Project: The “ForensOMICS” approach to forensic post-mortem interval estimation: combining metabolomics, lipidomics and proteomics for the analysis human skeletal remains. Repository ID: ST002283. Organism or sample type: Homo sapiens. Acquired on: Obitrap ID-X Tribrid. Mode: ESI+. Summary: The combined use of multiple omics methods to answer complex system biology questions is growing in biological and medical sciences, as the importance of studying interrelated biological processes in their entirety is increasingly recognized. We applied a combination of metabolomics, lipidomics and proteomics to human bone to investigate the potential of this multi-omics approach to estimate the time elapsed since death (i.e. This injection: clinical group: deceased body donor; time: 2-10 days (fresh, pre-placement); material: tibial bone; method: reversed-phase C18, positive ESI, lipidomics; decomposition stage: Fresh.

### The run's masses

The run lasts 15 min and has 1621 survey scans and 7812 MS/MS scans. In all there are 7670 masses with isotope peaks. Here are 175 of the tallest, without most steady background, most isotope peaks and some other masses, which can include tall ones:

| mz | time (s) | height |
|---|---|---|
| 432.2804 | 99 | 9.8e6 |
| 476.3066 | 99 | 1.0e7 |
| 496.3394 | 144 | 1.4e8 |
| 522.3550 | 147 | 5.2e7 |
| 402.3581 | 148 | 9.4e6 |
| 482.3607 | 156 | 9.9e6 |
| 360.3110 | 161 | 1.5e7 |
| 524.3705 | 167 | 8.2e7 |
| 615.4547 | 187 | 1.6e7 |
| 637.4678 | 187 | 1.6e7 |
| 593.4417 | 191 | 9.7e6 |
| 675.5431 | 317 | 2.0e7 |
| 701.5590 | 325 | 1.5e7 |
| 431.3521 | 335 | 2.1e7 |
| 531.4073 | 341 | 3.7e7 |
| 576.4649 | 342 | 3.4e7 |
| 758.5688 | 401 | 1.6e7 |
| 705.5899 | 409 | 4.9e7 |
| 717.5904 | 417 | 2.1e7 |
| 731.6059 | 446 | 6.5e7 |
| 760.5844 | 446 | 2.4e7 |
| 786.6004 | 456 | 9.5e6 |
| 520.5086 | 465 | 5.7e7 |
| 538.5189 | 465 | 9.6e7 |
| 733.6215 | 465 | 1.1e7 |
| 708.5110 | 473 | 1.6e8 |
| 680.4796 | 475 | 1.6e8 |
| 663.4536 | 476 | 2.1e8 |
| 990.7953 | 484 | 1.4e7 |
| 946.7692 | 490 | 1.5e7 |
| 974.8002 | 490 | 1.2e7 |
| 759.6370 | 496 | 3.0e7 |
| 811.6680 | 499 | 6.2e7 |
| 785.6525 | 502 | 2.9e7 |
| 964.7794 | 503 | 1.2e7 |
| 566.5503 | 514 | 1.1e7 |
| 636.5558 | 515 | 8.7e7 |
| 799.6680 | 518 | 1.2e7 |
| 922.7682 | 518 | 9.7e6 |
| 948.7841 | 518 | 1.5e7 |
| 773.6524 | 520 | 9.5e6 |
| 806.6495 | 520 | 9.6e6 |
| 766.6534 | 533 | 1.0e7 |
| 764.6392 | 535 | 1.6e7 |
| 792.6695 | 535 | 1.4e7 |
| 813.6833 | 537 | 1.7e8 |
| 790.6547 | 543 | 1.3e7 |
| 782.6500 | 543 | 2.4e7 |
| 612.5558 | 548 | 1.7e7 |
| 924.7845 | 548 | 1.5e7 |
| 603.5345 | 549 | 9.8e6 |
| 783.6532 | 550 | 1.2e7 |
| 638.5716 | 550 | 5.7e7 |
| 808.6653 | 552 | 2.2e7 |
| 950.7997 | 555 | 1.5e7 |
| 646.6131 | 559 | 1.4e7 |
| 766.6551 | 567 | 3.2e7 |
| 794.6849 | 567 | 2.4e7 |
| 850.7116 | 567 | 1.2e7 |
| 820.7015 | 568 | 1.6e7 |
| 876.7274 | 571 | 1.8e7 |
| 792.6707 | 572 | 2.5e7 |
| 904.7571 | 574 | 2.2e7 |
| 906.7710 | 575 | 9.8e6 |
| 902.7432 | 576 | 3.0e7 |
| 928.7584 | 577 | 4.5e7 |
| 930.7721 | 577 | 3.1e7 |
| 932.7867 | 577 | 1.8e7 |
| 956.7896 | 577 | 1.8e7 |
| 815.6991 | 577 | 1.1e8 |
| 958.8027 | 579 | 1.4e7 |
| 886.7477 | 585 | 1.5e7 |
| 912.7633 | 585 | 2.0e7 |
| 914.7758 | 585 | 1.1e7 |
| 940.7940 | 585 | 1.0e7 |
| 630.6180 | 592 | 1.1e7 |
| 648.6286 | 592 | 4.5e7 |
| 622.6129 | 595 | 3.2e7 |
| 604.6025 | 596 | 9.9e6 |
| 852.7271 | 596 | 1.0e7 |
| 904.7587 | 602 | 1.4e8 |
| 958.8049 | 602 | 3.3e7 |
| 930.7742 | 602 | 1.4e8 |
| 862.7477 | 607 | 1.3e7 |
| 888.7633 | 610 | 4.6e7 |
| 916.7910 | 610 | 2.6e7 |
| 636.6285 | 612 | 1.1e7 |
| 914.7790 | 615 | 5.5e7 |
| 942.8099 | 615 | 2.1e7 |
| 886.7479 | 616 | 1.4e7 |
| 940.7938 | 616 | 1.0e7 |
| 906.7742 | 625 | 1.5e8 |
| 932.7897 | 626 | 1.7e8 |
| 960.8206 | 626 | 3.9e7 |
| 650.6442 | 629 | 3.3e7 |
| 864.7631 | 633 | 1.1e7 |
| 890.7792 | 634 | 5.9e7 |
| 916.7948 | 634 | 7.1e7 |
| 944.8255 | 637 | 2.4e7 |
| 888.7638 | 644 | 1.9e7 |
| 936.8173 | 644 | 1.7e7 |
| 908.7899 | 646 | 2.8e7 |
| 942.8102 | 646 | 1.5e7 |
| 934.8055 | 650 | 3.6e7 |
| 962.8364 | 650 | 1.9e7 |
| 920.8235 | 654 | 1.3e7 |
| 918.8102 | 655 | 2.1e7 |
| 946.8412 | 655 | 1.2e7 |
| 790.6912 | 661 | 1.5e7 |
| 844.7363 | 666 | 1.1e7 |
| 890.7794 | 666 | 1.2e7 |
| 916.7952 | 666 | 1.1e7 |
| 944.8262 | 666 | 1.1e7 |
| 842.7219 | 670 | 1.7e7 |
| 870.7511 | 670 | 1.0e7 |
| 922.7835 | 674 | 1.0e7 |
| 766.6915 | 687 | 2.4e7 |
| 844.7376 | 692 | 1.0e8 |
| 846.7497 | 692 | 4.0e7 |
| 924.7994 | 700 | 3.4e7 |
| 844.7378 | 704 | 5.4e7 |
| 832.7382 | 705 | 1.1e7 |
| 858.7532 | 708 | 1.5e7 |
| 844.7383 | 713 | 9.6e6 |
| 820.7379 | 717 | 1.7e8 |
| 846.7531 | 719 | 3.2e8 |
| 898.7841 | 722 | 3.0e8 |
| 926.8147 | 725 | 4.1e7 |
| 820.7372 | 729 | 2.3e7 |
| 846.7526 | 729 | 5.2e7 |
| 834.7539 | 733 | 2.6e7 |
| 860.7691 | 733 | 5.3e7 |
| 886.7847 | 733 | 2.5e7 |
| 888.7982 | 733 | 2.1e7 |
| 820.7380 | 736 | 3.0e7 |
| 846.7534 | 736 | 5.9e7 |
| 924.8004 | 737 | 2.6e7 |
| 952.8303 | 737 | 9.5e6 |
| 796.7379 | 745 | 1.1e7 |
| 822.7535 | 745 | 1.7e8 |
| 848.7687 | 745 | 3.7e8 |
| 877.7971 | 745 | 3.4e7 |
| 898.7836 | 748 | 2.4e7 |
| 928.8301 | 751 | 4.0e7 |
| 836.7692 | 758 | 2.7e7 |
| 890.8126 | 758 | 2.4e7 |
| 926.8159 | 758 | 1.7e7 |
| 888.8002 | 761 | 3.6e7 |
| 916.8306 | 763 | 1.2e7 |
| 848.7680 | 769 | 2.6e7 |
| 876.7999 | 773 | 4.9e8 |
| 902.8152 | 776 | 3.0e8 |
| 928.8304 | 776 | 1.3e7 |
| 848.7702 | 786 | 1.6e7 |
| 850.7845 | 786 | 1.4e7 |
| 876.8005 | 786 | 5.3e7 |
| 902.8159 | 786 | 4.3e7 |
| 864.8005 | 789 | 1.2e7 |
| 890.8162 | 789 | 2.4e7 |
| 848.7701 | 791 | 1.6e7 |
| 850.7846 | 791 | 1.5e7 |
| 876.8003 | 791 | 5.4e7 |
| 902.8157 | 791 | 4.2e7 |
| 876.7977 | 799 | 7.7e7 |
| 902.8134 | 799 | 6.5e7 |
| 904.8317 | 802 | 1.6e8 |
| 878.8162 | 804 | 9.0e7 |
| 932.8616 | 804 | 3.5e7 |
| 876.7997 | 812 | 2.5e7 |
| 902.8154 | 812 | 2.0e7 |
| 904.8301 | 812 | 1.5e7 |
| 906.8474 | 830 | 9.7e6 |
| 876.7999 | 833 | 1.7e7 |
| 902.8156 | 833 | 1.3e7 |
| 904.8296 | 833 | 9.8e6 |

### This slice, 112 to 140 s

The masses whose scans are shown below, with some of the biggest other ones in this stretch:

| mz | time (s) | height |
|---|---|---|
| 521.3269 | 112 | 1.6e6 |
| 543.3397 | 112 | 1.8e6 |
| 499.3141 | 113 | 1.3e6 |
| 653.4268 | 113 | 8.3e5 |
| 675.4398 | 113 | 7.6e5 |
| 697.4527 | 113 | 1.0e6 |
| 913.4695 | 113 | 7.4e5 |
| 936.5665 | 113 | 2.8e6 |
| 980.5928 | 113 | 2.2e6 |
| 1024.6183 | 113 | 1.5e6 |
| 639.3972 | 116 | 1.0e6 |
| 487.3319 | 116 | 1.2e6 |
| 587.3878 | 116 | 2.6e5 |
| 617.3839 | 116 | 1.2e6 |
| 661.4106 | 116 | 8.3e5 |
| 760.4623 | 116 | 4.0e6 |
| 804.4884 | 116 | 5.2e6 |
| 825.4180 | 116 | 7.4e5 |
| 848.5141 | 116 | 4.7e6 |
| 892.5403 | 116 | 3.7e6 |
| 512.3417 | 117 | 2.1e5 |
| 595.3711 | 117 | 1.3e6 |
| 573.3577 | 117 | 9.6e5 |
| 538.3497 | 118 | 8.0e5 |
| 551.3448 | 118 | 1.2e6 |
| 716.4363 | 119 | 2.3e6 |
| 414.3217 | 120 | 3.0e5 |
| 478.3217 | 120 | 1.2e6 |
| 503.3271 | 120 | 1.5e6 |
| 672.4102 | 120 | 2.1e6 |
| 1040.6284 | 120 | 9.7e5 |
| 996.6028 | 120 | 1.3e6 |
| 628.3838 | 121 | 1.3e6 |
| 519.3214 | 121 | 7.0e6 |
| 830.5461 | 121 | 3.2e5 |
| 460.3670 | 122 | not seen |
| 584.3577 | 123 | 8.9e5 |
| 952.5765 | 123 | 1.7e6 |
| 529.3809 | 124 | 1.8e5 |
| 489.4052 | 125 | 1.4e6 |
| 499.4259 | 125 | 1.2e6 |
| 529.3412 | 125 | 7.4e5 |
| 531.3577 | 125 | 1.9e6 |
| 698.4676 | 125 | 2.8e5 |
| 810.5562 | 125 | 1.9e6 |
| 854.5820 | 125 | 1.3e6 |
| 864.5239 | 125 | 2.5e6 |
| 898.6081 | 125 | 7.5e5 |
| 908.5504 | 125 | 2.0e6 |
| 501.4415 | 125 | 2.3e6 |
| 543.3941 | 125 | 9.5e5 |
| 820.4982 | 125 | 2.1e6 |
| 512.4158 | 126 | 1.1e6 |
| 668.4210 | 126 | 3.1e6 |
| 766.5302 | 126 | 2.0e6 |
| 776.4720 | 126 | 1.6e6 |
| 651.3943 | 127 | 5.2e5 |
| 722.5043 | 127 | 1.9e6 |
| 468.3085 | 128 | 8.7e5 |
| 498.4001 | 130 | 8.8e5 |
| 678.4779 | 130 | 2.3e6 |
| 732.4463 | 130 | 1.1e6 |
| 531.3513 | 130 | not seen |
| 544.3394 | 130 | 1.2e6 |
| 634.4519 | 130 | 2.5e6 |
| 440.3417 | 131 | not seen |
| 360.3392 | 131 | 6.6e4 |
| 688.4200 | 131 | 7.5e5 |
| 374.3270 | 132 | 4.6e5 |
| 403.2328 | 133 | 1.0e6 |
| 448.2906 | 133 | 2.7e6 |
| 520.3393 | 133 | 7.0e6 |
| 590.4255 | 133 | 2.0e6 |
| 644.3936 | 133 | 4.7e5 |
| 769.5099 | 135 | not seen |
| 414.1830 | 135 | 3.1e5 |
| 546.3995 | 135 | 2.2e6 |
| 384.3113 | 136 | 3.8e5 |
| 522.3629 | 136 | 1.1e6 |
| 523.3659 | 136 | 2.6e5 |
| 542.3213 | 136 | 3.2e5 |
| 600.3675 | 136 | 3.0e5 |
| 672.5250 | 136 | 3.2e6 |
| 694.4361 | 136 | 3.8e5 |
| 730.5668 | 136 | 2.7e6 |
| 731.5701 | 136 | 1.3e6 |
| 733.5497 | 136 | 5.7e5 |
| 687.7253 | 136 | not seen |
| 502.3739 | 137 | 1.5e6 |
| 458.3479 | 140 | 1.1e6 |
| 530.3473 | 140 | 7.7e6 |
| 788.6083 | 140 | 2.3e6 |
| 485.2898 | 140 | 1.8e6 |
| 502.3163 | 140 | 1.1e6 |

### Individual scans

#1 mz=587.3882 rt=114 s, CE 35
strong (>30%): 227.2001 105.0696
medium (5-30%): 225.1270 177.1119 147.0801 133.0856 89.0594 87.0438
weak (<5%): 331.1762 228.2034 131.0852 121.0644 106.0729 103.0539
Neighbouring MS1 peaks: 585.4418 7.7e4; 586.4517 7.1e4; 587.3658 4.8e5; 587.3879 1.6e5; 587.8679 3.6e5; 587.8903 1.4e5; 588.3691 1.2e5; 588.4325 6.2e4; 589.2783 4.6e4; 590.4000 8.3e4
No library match. Formula candidates: C30H55N2O9+ 0.09. Low-mass fragments fit 133.0856 C6H13O3+, 105.0696 C8H9+, 89.0594 C4H9O2+, 87.0438 C4H7O2+. Often a marker: 133.0856 (polyethylene glycol unit), 89.0594 (polyethylene glycol unit); isomers are possible. The spectrum may be mixed.

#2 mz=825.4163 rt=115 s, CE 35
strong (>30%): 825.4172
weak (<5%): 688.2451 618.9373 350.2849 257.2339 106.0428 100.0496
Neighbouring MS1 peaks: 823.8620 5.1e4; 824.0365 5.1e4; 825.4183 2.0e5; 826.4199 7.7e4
Ion formula probably C44H66KO12+. This ion alone may not settle the call.

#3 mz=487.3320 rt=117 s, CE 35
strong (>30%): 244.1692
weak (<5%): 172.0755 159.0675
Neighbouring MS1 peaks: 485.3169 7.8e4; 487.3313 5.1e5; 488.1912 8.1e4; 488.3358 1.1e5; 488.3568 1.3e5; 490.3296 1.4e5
Ion formula probably C22H48NO10+. What was isolated is the M+1 isotope of that ion.

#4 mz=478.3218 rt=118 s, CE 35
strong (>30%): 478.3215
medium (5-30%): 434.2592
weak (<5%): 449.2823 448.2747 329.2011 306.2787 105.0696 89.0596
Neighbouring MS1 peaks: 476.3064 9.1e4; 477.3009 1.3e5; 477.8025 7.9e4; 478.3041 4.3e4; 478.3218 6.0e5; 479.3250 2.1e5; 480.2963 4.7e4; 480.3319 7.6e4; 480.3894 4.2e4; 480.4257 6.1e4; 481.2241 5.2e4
Likely formula C33H39N3 ([M+H]+, ion C33H40N3+).
Possible structures (probability): CCN=C1C=CC(=C(c2ccc(N(CC)CC)cc2)c2ccc(N(CC)CC)cc2)c2ccccc21 as [M+H]+, p=46%; cascade blue, CCNc1cc(C(=C2C=CC(=[N+](CC)CC)C=C2)c2ccc(N(CC)CC)cc2)cc2ccccc12 as [M]+, p=15%; CCN(CC)c1ccc(C(c2ccc(N(CC)CC)cc2)c2ccc(N3CC3)c3ccccc23)cc1 as [M+H]+, p=5%; not listed, p=34%
Peak assignments: 105.0696 C8H9+; 329.2011 C23H25N2+; 434.2592 C30H32N3+ loss of C3H8; 448.2747 C31H34N3+ loss of C2H6; 449.2823 C31H35N3+•; 478.3215 precursor

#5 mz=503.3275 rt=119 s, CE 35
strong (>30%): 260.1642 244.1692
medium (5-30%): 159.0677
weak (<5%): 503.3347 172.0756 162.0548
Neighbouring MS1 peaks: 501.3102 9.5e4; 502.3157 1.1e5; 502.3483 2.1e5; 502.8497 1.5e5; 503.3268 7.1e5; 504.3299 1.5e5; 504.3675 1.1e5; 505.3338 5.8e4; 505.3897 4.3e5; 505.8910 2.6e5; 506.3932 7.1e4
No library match. Formula candidates: C32H43N2O3+ 0.17.

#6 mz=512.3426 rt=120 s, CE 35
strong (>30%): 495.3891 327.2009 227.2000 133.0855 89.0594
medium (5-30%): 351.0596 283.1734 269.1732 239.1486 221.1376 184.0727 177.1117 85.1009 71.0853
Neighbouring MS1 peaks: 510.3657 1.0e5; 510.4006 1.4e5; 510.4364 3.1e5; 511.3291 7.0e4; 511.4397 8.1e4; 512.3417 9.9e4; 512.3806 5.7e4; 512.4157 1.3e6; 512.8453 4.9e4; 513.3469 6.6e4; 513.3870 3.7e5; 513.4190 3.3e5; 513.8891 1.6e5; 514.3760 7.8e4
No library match. Formula: undetermined. Low-mass fragments fit 133.0855 C6H13O3+, 89.0594 C4H9O2+, 85.1009 C6H13+, 71.0853 C5H11+. Often a marker: 133.0855 (polyethylene glycol unit), 89.0594 (polyethylene glycol unit); isomers are possible. The spectrum may be mixed.

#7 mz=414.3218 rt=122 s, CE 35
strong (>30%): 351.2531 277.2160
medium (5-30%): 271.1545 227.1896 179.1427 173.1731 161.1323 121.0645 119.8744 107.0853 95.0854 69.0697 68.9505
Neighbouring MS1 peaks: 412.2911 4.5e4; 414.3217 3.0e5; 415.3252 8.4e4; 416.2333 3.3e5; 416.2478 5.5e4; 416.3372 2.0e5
Ion formula probably C23H44NO5+. This scan alone may not settle the call.
Possible structures for C23H40O5 [M+NH4]+ (probability): Pimilprost, CCCCC(C)CC(O)C=CC1C(O)CC2CC(CCOCC(=O)OC)CC21, p=24%; not listed, p=76%
Peak assignments: 69.0697 C5H9+; 95.0854 C7H11+; 107.0853 C8H11+; 121.0645 C8H9O+; 161.1323 C12H17+; 179.1427 C12H19O+; 351.2531 C21H35O4+

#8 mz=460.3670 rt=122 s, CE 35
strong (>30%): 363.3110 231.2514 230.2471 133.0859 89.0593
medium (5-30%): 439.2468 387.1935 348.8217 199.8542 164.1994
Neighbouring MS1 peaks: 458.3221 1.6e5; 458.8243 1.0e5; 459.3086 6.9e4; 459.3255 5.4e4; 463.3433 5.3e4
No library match. Formula: undetermined. Low-mass fragments fit 133.0859 C6H13O3+, 89.0593 C4H9O2+. Often a marker: 133.0859 (polyethylene glycol unit), 89.0593 (polyethylene glycol unit); isomers are possible.

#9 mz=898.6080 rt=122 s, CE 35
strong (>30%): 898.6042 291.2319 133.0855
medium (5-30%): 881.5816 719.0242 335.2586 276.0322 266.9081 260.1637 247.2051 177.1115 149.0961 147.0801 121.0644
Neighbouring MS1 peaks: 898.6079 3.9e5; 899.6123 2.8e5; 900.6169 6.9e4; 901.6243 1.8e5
Ion formula probably C45H88NO16+.
Peak assignments: 121.0644 C8H9O+; 133.0855 C6H13O3+; 147.0801 C10H11O+; 149.0961 C10H13O+; 177.1115 C8H17O4+; 247.2051 C17H27O+; 260.1637 C16H22NO2+; 291.2319 C19H31O2+; 881.5816 C45H85O16+ loss of NH3; 898.6042 precursor

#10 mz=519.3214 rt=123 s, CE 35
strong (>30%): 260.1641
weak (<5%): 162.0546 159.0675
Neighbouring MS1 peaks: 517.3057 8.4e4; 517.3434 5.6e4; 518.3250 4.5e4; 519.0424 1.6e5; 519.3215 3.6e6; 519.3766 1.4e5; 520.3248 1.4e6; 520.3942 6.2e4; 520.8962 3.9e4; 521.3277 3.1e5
Ion formula probably C32H43N2O4+.
Peak assignments: 260.1641 C16H22NO2+

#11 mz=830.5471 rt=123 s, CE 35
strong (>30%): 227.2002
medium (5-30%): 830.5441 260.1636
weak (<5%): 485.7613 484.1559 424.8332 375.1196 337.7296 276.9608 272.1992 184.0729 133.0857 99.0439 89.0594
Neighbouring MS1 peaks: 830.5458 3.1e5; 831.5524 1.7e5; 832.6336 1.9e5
Ion formula probably C40H80NO16+.
Peak assignments: 227.2002 C14H27O2+; 260.1636 C16H22NO2+; 830.5441 precursor

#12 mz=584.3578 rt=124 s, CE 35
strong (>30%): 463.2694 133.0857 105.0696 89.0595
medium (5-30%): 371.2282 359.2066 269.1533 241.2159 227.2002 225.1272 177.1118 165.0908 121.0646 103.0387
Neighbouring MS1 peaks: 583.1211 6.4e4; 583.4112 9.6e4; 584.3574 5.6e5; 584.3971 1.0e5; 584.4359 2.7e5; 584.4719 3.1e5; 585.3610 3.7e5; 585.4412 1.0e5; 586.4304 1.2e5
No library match. Formula candidates: C34H50NO7+ 0.92. Assuming C34H50NO7+: fragment formulas: 463.2694 C26H39O7+, 359.2066 C18H31O7+, 269.1533 C18H21O2+, 241.2159 C15H29O2+, 227.2002 C14H27O2+, 225.1272 C16H17O+, 165.0908 C10H13O2+, 121.0646 C8H9O+, 105.0696 C8H9+, 103.0387 C4H7O3+. The spectrum may be mixed.

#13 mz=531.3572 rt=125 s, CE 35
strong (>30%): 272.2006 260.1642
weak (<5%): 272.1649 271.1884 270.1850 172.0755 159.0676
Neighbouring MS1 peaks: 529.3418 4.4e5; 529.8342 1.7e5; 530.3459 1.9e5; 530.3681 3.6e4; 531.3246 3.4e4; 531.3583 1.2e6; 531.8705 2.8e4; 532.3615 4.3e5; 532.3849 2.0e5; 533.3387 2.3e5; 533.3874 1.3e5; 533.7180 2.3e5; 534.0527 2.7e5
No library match. Formula candidates: C34H47N2O3+ 0.58. Top candidate: [M+H]+ of C34H46N2O3. Assuming C34H47N2O3+: assigned ions: 272.2006 C18H26NO+, 260.1642 C16H22NO2+.

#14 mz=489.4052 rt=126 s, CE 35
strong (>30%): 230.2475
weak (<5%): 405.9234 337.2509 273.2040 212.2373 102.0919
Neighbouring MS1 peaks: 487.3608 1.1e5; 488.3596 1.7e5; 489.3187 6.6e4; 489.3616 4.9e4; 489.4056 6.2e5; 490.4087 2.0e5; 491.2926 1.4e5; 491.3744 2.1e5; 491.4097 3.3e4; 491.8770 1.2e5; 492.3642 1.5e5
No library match. Formula candidates: C30H53N2O3+ 0.80. Top candidate: [M+H]+ of C30H52N2O3.

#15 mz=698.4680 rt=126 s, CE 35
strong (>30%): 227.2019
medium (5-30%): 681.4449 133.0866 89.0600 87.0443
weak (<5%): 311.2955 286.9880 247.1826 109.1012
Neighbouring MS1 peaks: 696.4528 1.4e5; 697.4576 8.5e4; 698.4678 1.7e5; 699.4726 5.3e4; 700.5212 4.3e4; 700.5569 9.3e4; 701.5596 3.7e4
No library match. Formula: undetermined. Low-mass fragments fit 89.0600 C4H9O2+, 87.0443 C4H7O2+.

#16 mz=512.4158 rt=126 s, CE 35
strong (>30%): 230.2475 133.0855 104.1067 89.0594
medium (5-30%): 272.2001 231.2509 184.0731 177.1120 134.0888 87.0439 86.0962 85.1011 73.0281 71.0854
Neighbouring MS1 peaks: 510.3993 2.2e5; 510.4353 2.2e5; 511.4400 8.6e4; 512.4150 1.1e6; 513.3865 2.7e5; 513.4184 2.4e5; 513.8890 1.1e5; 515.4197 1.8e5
Composition C26H58NO8+; not identified further. Likely class: Organooxygen compounds. This scan alone may not settle the call.
Peak assignments: 71.0854 C5H11+; 73.0281 C3H5O2+; 85.1011 C6H13+; 87.0439 C4H7O2+; 89.0594 C4H9O2+; 133.0855 C6H13O3+; 177.1120 C8H17O4+; 230.2475 C14H32NO+; 272.2001 C18H26NO+

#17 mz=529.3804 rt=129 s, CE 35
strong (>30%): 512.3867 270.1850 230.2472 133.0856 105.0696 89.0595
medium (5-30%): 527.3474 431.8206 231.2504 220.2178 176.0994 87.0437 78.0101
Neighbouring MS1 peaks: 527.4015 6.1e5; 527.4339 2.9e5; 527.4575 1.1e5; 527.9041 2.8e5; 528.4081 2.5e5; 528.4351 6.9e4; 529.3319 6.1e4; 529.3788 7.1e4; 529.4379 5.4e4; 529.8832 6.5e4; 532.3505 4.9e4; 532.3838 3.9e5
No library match. Formula: undetermined. Low-mass fragments fit 133.0856 C6H13O3+, 105.0696 C8H9+, 89.0595 C4H9O2+, 87.0437 C4H7O2+. Often a marker: 133.0856 (polyethylene glycol unit), 89.0595 (polyethylene glycol unit); isomers are possible. The spectrum may be mixed.

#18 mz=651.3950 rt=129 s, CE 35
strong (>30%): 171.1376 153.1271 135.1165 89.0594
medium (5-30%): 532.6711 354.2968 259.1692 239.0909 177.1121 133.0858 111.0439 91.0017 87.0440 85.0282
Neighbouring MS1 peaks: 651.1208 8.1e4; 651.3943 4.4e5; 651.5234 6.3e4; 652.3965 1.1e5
Likely formula C32H58O13 ([M+H]+, ion C32H59O13+).
Possible structures for C32H58O13 [M+H]+ (probability): Rha-Rha-C10-C10, CCCCCCCC(CC(=O)O)OC(=O)CC(CCCCCCC)OC1OC(C)C(O)C(O)C1OC1OC(C)C(O)C(O)C1O, p=39%; CCCCCCCC(CC(=O)O)OC(=O)CC(CCCCCCC)OC1OC(C)C(O)C(OC2OC(C)C(O)C(O)C2O)C1O, p=9%; not listed, p=52%
Peak assignments: 85.0282 C4H5O2+; 87.0440 C4H7O2+; 89.0594 C4H9O2+; 91.0017 C2H3O4+; 111.0439 C6H7O2+; 133.0858 C6H13O3+; 135.1165 C10H15+; 153.1271 C10H17O+; 171.1376 C10H19O2+; 177.1121 C8H17O4+; 239.0909 C12H15O5+; 259.1692 C17H23O2+

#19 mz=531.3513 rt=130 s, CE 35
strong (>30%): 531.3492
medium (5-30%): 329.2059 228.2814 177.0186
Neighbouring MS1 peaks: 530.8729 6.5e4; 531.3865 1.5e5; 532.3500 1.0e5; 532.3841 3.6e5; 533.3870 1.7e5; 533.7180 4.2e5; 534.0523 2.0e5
Ion formula probably C26H52NaO9+. This ion alone may not settle the call.

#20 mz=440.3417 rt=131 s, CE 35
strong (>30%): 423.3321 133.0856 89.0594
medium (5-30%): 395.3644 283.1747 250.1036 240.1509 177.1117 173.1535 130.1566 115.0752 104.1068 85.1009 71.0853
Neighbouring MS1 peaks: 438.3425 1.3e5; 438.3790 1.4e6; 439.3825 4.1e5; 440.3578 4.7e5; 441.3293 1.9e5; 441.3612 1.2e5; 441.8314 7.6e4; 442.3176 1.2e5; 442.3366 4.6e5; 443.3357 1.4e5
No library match. Formula: undetermined. Low-mass fragments fit 173.1535 C10H21O2+, 133.0856 C6H13O3+, 115.0752 C6H11O2+, 104.1068 C5H14NO+, 89.0594 C4H9O2+, 85.1009 C6H13+, 71.0853 C5H11+. Often a marker: 133.0856 (polyethylene glycol unit), 104.1068 (choline), 89.0594 (polyethylene glycol unit); isomers are possible.

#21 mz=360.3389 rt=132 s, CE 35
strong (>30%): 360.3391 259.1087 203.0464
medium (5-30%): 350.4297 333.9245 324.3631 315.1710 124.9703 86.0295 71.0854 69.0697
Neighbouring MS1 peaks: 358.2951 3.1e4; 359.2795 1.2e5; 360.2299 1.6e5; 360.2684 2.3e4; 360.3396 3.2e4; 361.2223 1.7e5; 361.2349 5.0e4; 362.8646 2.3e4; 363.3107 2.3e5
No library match. Formula: undetermined. Low-mass fragments fit 71.0854 C5H11+, 69.0697 C5H9+. The spectrum may be mixed.

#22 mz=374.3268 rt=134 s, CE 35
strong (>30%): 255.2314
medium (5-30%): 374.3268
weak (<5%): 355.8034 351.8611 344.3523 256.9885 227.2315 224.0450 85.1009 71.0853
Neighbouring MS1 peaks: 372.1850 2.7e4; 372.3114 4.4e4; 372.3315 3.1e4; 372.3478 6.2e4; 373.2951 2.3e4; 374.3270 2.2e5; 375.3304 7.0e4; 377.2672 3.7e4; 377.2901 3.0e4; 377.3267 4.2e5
Ion formula probably C21H44NO4+.
Peak assignments: 71.0853 C5H11+; 255.2314 C16H31O2+; 374.3268 precursor

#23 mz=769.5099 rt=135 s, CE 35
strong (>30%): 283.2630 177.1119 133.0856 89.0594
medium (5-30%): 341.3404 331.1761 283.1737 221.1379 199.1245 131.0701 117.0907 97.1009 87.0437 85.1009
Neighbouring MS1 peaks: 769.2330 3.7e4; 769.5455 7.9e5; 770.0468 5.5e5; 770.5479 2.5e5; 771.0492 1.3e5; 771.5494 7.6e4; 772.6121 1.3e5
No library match. Formula: undetermined. Low-mass fragments fit 133.0856 C6H13O3+, 131.0701 C6H11O3+, 117.0907 C6H13O2+, 97.1009 C7H13+, 89.0594 C4H9O2+, 87.0437 C4H7O2+, 85.1009 C6H13+. Often a marker: 133.0856 (polyethylene glycol unit), 89.0594 (polyethylene glycol unit); isomers are possible.

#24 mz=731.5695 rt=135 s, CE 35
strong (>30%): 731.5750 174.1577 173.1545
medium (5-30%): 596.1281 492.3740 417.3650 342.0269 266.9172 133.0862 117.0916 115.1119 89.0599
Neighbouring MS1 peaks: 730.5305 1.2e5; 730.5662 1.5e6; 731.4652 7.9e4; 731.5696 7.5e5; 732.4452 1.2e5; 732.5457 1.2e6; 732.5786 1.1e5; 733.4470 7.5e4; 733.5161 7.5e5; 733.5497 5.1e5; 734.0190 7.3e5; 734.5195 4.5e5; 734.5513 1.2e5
Ion formula probably C37H80NO12+. What was isolated is the M+1 isotope of that ion.

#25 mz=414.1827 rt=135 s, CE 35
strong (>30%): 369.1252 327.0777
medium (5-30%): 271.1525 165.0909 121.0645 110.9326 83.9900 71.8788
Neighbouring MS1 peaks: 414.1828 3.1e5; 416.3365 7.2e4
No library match. Formula: undetermined. Losses from the precursor: C2H7N to 369.1252. Low-mass fragments fit 165.0909 C10H13O2+, 121.0645 C8H9O+.

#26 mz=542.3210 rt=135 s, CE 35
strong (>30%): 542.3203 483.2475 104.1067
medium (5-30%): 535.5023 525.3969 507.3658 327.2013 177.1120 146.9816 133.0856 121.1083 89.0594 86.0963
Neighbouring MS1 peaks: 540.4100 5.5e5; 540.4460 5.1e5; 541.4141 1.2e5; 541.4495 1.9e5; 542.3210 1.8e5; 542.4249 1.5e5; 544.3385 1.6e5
Probably LPC 18:2, C26H50NO7P, as [M+Na]+.
Peak assignments: 86.0963 C5H12N+; 104.1067 C5H14NO+; 146.9816 C2H5NaO4P+; 483.2475 C23H41NaO7P+ loss of C3H9N; 542.3203 precursor

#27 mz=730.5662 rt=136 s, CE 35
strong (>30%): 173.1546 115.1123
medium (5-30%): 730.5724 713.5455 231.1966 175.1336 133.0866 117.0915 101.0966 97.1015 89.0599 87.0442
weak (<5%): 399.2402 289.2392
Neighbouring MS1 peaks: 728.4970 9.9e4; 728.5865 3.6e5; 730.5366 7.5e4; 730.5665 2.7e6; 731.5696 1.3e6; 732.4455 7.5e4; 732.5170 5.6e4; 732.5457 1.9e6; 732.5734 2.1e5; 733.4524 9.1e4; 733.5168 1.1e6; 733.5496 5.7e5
Ion formula probably C37H80NO12+. This scan alone may not settle the call.

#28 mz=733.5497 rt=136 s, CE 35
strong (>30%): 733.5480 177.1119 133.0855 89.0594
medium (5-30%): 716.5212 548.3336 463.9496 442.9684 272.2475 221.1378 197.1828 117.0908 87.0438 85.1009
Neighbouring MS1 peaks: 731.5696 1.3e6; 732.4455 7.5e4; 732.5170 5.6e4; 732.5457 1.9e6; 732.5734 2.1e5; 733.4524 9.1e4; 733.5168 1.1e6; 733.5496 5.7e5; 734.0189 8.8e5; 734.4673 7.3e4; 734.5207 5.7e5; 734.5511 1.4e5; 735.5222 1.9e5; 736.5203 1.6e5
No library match. Formula candidates: C39H78N2O8P+ 0.49. Low-mass fragments fit 133.0855 C6H13O3+, 117.0908 C6H13O2+, 89.0594 C4H9O2+, 87.0438 C4H7O2+, 85.1009 C6H13+. Often a marker: 133.0855 (polyethylene glycol unit), 89.0594 (polyethylene glycol unit); isomers are possible. The spectrum may be mixed.

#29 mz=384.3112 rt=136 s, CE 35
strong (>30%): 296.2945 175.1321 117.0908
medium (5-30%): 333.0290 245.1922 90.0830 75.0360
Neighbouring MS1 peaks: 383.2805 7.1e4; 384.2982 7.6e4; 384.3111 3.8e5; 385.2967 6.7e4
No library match. Formula candidates: C22H42NO4+ 0.43. Low-mass fragments fit 117.0908 C6H13O2+.

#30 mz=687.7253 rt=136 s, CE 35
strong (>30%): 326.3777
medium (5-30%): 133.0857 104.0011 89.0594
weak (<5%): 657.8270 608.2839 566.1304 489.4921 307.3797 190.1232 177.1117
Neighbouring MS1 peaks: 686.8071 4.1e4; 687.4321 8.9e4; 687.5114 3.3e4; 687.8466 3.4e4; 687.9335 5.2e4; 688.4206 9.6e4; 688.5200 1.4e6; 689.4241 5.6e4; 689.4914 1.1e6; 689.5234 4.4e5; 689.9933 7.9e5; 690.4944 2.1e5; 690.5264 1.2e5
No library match. Formula: undetermined. Low-mass fragments fit 133.0857 C6H13O3+, 89.0594 C4H9O2+.

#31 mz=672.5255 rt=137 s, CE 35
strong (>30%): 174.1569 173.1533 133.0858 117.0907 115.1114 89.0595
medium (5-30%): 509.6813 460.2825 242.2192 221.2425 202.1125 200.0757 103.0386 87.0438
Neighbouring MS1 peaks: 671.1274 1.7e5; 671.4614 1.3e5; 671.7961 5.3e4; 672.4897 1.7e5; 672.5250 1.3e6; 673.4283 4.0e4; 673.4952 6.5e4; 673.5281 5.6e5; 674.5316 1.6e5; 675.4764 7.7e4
Ion formula probably C34H74NO11+. This scan alone may not settle the call.
Peak assignments: 87.0438 C4H7O2+; 89.0595 C4H9O2+; 103.0386 C4H7O3+; 115.1114 C7H15O+; 117.0907 C6H13O2+; 133.0858 C6H13O3+; 173.1533 C10H21O2+; 200.0757 C5H14NO7+

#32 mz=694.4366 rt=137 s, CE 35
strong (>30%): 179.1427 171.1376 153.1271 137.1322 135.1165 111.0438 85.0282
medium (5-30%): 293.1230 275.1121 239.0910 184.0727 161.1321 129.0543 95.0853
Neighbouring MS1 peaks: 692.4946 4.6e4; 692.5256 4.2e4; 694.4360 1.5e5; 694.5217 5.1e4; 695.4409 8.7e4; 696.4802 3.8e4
Likely formula C34H60O13 ([M+NH4]+, ion C34H64NO13+).
Peak assignments: 85.0282 C4H5O2+; 95.0853 C7H11+; 111.0438 C6H7O2+; 129.0543 C6H9O3+; 135.1165 C10H15+; 137.1322 C10H17+; 153.1271 C10H17O+; 161.1321 C12H17+; 171.1376 C10H19O2+; 179.1427 C12H19O+; 239.0910 C12H15O5+; 275.1121 C12H19O7+; 293.1230 C12H21O8+

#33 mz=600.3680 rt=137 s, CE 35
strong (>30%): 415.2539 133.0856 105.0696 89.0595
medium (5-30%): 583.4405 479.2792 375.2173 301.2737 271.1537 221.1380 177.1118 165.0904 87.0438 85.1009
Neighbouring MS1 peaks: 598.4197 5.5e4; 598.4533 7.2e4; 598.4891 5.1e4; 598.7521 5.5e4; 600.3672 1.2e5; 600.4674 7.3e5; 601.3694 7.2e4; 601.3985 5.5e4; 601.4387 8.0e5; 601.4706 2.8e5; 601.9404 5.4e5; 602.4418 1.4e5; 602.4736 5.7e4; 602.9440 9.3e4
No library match. Formula: undetermined. Low-mass fragments fit 133.0856 C6H13O3+, 105.0696 C8H9+, 89.0595 C4H9O2+, 87.0438 C4H7O2+, 85.1009 C6H13+. Often a marker: 133.0856 (polyethylene glycol unit), 89.0595 (polyethylene glycol unit); isomers are possible. The spectrum may be mixed.

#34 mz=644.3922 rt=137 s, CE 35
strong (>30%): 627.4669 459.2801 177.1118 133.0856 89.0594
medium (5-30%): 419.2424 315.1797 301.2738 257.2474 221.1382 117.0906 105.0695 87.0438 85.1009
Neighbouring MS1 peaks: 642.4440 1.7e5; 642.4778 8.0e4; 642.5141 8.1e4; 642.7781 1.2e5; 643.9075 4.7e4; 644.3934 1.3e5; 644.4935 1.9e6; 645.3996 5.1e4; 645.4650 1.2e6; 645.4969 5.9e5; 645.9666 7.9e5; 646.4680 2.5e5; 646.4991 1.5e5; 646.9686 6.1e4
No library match. Formula candidates: C33H59NO9P+ 0.58. Assuming C33H59NO9P+: fragments: 419.2424 C24H35O6+, 315.1797 C16H27O6+, 301.2738 C18H37O3+, 257.2474 C16H33O2+, 117.0906 C6H13O2+, 105.0695 C8H9+, 87.0438 C4H7O2+, 85.1009 C6H13+. The spectrum may be mixed.

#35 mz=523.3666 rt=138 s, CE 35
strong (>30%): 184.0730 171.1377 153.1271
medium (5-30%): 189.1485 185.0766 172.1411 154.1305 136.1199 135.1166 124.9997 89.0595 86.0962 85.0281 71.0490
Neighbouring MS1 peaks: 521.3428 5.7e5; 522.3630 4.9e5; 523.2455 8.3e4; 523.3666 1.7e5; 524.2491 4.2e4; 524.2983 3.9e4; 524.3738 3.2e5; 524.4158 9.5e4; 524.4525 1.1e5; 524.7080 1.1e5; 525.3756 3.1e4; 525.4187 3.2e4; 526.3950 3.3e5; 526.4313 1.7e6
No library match. Formula: undetermined. Low-mass fragments fit 171.1377 C10H19O2+, 153.1271 C10H17O+, 135.1166 C10H15+, 89.0595 C4H9O2+, 86.0962 C5H12N+, 85.0281 C4H5O2+, 71.0490 C4H7O+.

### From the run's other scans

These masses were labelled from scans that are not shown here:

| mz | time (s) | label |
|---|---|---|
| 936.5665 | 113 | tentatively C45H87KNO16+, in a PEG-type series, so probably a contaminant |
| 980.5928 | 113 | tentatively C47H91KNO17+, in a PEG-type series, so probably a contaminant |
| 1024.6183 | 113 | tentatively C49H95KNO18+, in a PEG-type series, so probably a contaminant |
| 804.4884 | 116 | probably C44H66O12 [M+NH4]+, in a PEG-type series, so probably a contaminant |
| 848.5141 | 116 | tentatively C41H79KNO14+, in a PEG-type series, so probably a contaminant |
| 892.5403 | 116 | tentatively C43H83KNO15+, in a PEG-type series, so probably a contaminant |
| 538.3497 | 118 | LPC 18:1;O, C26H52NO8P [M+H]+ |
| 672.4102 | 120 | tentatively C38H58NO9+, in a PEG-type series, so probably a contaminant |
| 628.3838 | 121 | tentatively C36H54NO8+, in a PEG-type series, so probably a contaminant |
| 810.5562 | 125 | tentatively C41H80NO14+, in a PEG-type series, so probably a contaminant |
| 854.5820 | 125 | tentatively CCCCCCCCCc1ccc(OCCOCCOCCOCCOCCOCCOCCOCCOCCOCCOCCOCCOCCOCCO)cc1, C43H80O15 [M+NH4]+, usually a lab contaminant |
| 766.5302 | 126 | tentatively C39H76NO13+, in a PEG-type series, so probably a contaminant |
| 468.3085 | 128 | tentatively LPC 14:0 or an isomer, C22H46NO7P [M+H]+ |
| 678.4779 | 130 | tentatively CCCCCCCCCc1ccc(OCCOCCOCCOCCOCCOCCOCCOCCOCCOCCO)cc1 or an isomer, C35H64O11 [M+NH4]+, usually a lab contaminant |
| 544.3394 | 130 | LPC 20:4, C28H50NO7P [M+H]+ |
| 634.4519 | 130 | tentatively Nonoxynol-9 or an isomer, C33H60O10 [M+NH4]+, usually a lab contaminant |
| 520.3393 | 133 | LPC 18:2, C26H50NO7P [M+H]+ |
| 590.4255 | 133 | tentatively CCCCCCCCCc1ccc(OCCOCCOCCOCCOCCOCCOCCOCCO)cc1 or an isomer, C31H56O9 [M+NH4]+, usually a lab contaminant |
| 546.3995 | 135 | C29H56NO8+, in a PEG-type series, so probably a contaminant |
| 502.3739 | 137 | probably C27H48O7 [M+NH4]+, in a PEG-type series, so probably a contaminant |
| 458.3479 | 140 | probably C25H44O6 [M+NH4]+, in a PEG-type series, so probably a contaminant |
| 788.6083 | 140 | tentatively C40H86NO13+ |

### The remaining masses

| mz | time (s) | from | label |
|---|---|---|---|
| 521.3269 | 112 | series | likely an ethoxylated polymer, in a series with steps of C2H4O |
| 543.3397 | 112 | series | likely an ethoxylated polymer, in a series with steps of C2H4O |
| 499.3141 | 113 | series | likely an ethoxylated polymer, in a series with steps of C2H4O |
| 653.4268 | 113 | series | likely an ethoxylated polymer, in a series with steps of C2H4O |
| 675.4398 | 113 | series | likely an ethoxylated polymer, in a series with steps of C2H4O |
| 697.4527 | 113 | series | likely an ethoxylated polymer, in a series with steps of C2H4O |
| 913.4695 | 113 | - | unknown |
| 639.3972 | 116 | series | likely an ethoxylated polymer, in a series with steps of C2H4O |
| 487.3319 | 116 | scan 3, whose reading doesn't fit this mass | unknown |
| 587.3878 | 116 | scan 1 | unknown |
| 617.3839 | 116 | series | likely an ethoxylated polymer, in a series with steps of C2H4O |
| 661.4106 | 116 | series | likely an ethoxylated polymer, in a series with steps of C2H4O |
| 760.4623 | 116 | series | likely an ethoxylated polymer, in a series with steps of C2H4O |
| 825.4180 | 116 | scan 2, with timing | probably [M+K]+ of the molecule that gives 804.4884 (C44H66O12), in a PEG-type series, so probably a contaminant |
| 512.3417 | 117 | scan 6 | unknown |
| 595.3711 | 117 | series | likely an ethoxylated polymer, in a series with steps of C2H4O |
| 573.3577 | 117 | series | likely an ethoxylated polymer, in a series with steps of C2H4O |
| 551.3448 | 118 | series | likely an ethoxylated polymer, in a series with steps of C2H4O |
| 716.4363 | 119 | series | likely an ethoxylated polymer, in a series with steps of C2H4O |
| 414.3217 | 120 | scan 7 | tentatively C23H44NO5+ |
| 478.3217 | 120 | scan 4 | probably C33H39N3 [M+H]+ |
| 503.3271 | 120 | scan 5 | unknown |
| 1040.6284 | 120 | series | likely an ethoxylated polymer, in a series with steps of C2H4O |
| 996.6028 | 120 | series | likely an ethoxylated polymer, in a series with steps of C2H4O |
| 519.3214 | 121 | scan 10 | tentatively C32H43N2O4+ |
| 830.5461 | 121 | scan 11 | tentatively C40H80NO16+ |
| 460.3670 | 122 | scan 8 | unknown |
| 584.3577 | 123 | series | likely an ethoxylated polymer, in a series with steps of C2H4O |
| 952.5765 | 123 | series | likely an ethoxylated polymer, in a series with steps of C2H4O |
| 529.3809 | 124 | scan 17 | unknown |
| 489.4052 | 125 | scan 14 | unknown |
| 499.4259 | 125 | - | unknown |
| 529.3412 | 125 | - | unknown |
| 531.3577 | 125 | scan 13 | unknown |
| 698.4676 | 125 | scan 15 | unknown |
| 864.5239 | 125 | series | likely an ethoxylated polymer, in a series with steps of C2H4O |
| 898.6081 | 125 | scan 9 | tentatively C45H88NO16+, in a PEG-type series, so probably a contaminant |
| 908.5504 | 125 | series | likely an ethoxylated polymer, in a series with steps of C2H4O |
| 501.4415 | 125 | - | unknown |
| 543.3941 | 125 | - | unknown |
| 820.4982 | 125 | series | likely an ethoxylated polymer, in a series with steps of C2H4O |
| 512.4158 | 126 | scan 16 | probably C26H58NO8+ |
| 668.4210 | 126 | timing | probably [M+NH4]+ of the molecule that gives 651.3943 (C32H58O13) |
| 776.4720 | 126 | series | likely an ethoxylated polymer, in a series with steps of C2H4O |
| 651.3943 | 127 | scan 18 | probably C32H58O13 [M+H]+ |
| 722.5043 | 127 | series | likely an ethoxylated polymer, in a series with steps of C2H4O |
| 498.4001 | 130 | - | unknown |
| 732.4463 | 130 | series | likely an ethoxylated polymer, in a series with steps of C2H4O |
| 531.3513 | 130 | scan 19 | tentatively C26H52NaO9+ (not in the survey scan, so doubtful) |
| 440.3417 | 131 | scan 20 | unknown |
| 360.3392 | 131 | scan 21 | unknown |
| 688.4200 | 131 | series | likely an ethoxylated polymer, in a series with steps of C2H4O |
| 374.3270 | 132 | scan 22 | tentatively C21H44NO4+ |
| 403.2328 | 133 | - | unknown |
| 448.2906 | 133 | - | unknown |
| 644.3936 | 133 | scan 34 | unknown |
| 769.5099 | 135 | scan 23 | unknown |
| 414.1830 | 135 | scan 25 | unknown |
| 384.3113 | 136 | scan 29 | unknown |
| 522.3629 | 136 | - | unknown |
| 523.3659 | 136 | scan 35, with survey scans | probably an isotope peak of 522.3629 |
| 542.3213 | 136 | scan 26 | likely LPC 18:2, C26H50NO7P [M+Na]+ |
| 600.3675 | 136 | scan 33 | unknown |
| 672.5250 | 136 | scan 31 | tentatively C34H74NO11+ |
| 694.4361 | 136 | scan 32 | probably C34H60O13 [M+NH4]+ |
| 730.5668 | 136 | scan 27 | tentatively C37H80NO12+ |
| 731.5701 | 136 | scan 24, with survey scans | probably an isotope peak of 730.5668 |
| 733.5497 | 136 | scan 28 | unknown |
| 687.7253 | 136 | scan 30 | unknown |
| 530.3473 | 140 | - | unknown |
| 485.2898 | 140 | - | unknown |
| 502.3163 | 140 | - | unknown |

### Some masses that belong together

- At 116 s, 2 masses probably come from one molecule, C44H66O12, in a PEG-type series, so probably a contaminant: 804.4884 [M+NH4]+ and 825.4180 [M+K]+.
- At 127 s, 2 masses probably come from one molecule, C32H58O13: 651.3943 [M+H]+ and 668.4210 [M+NH4]+.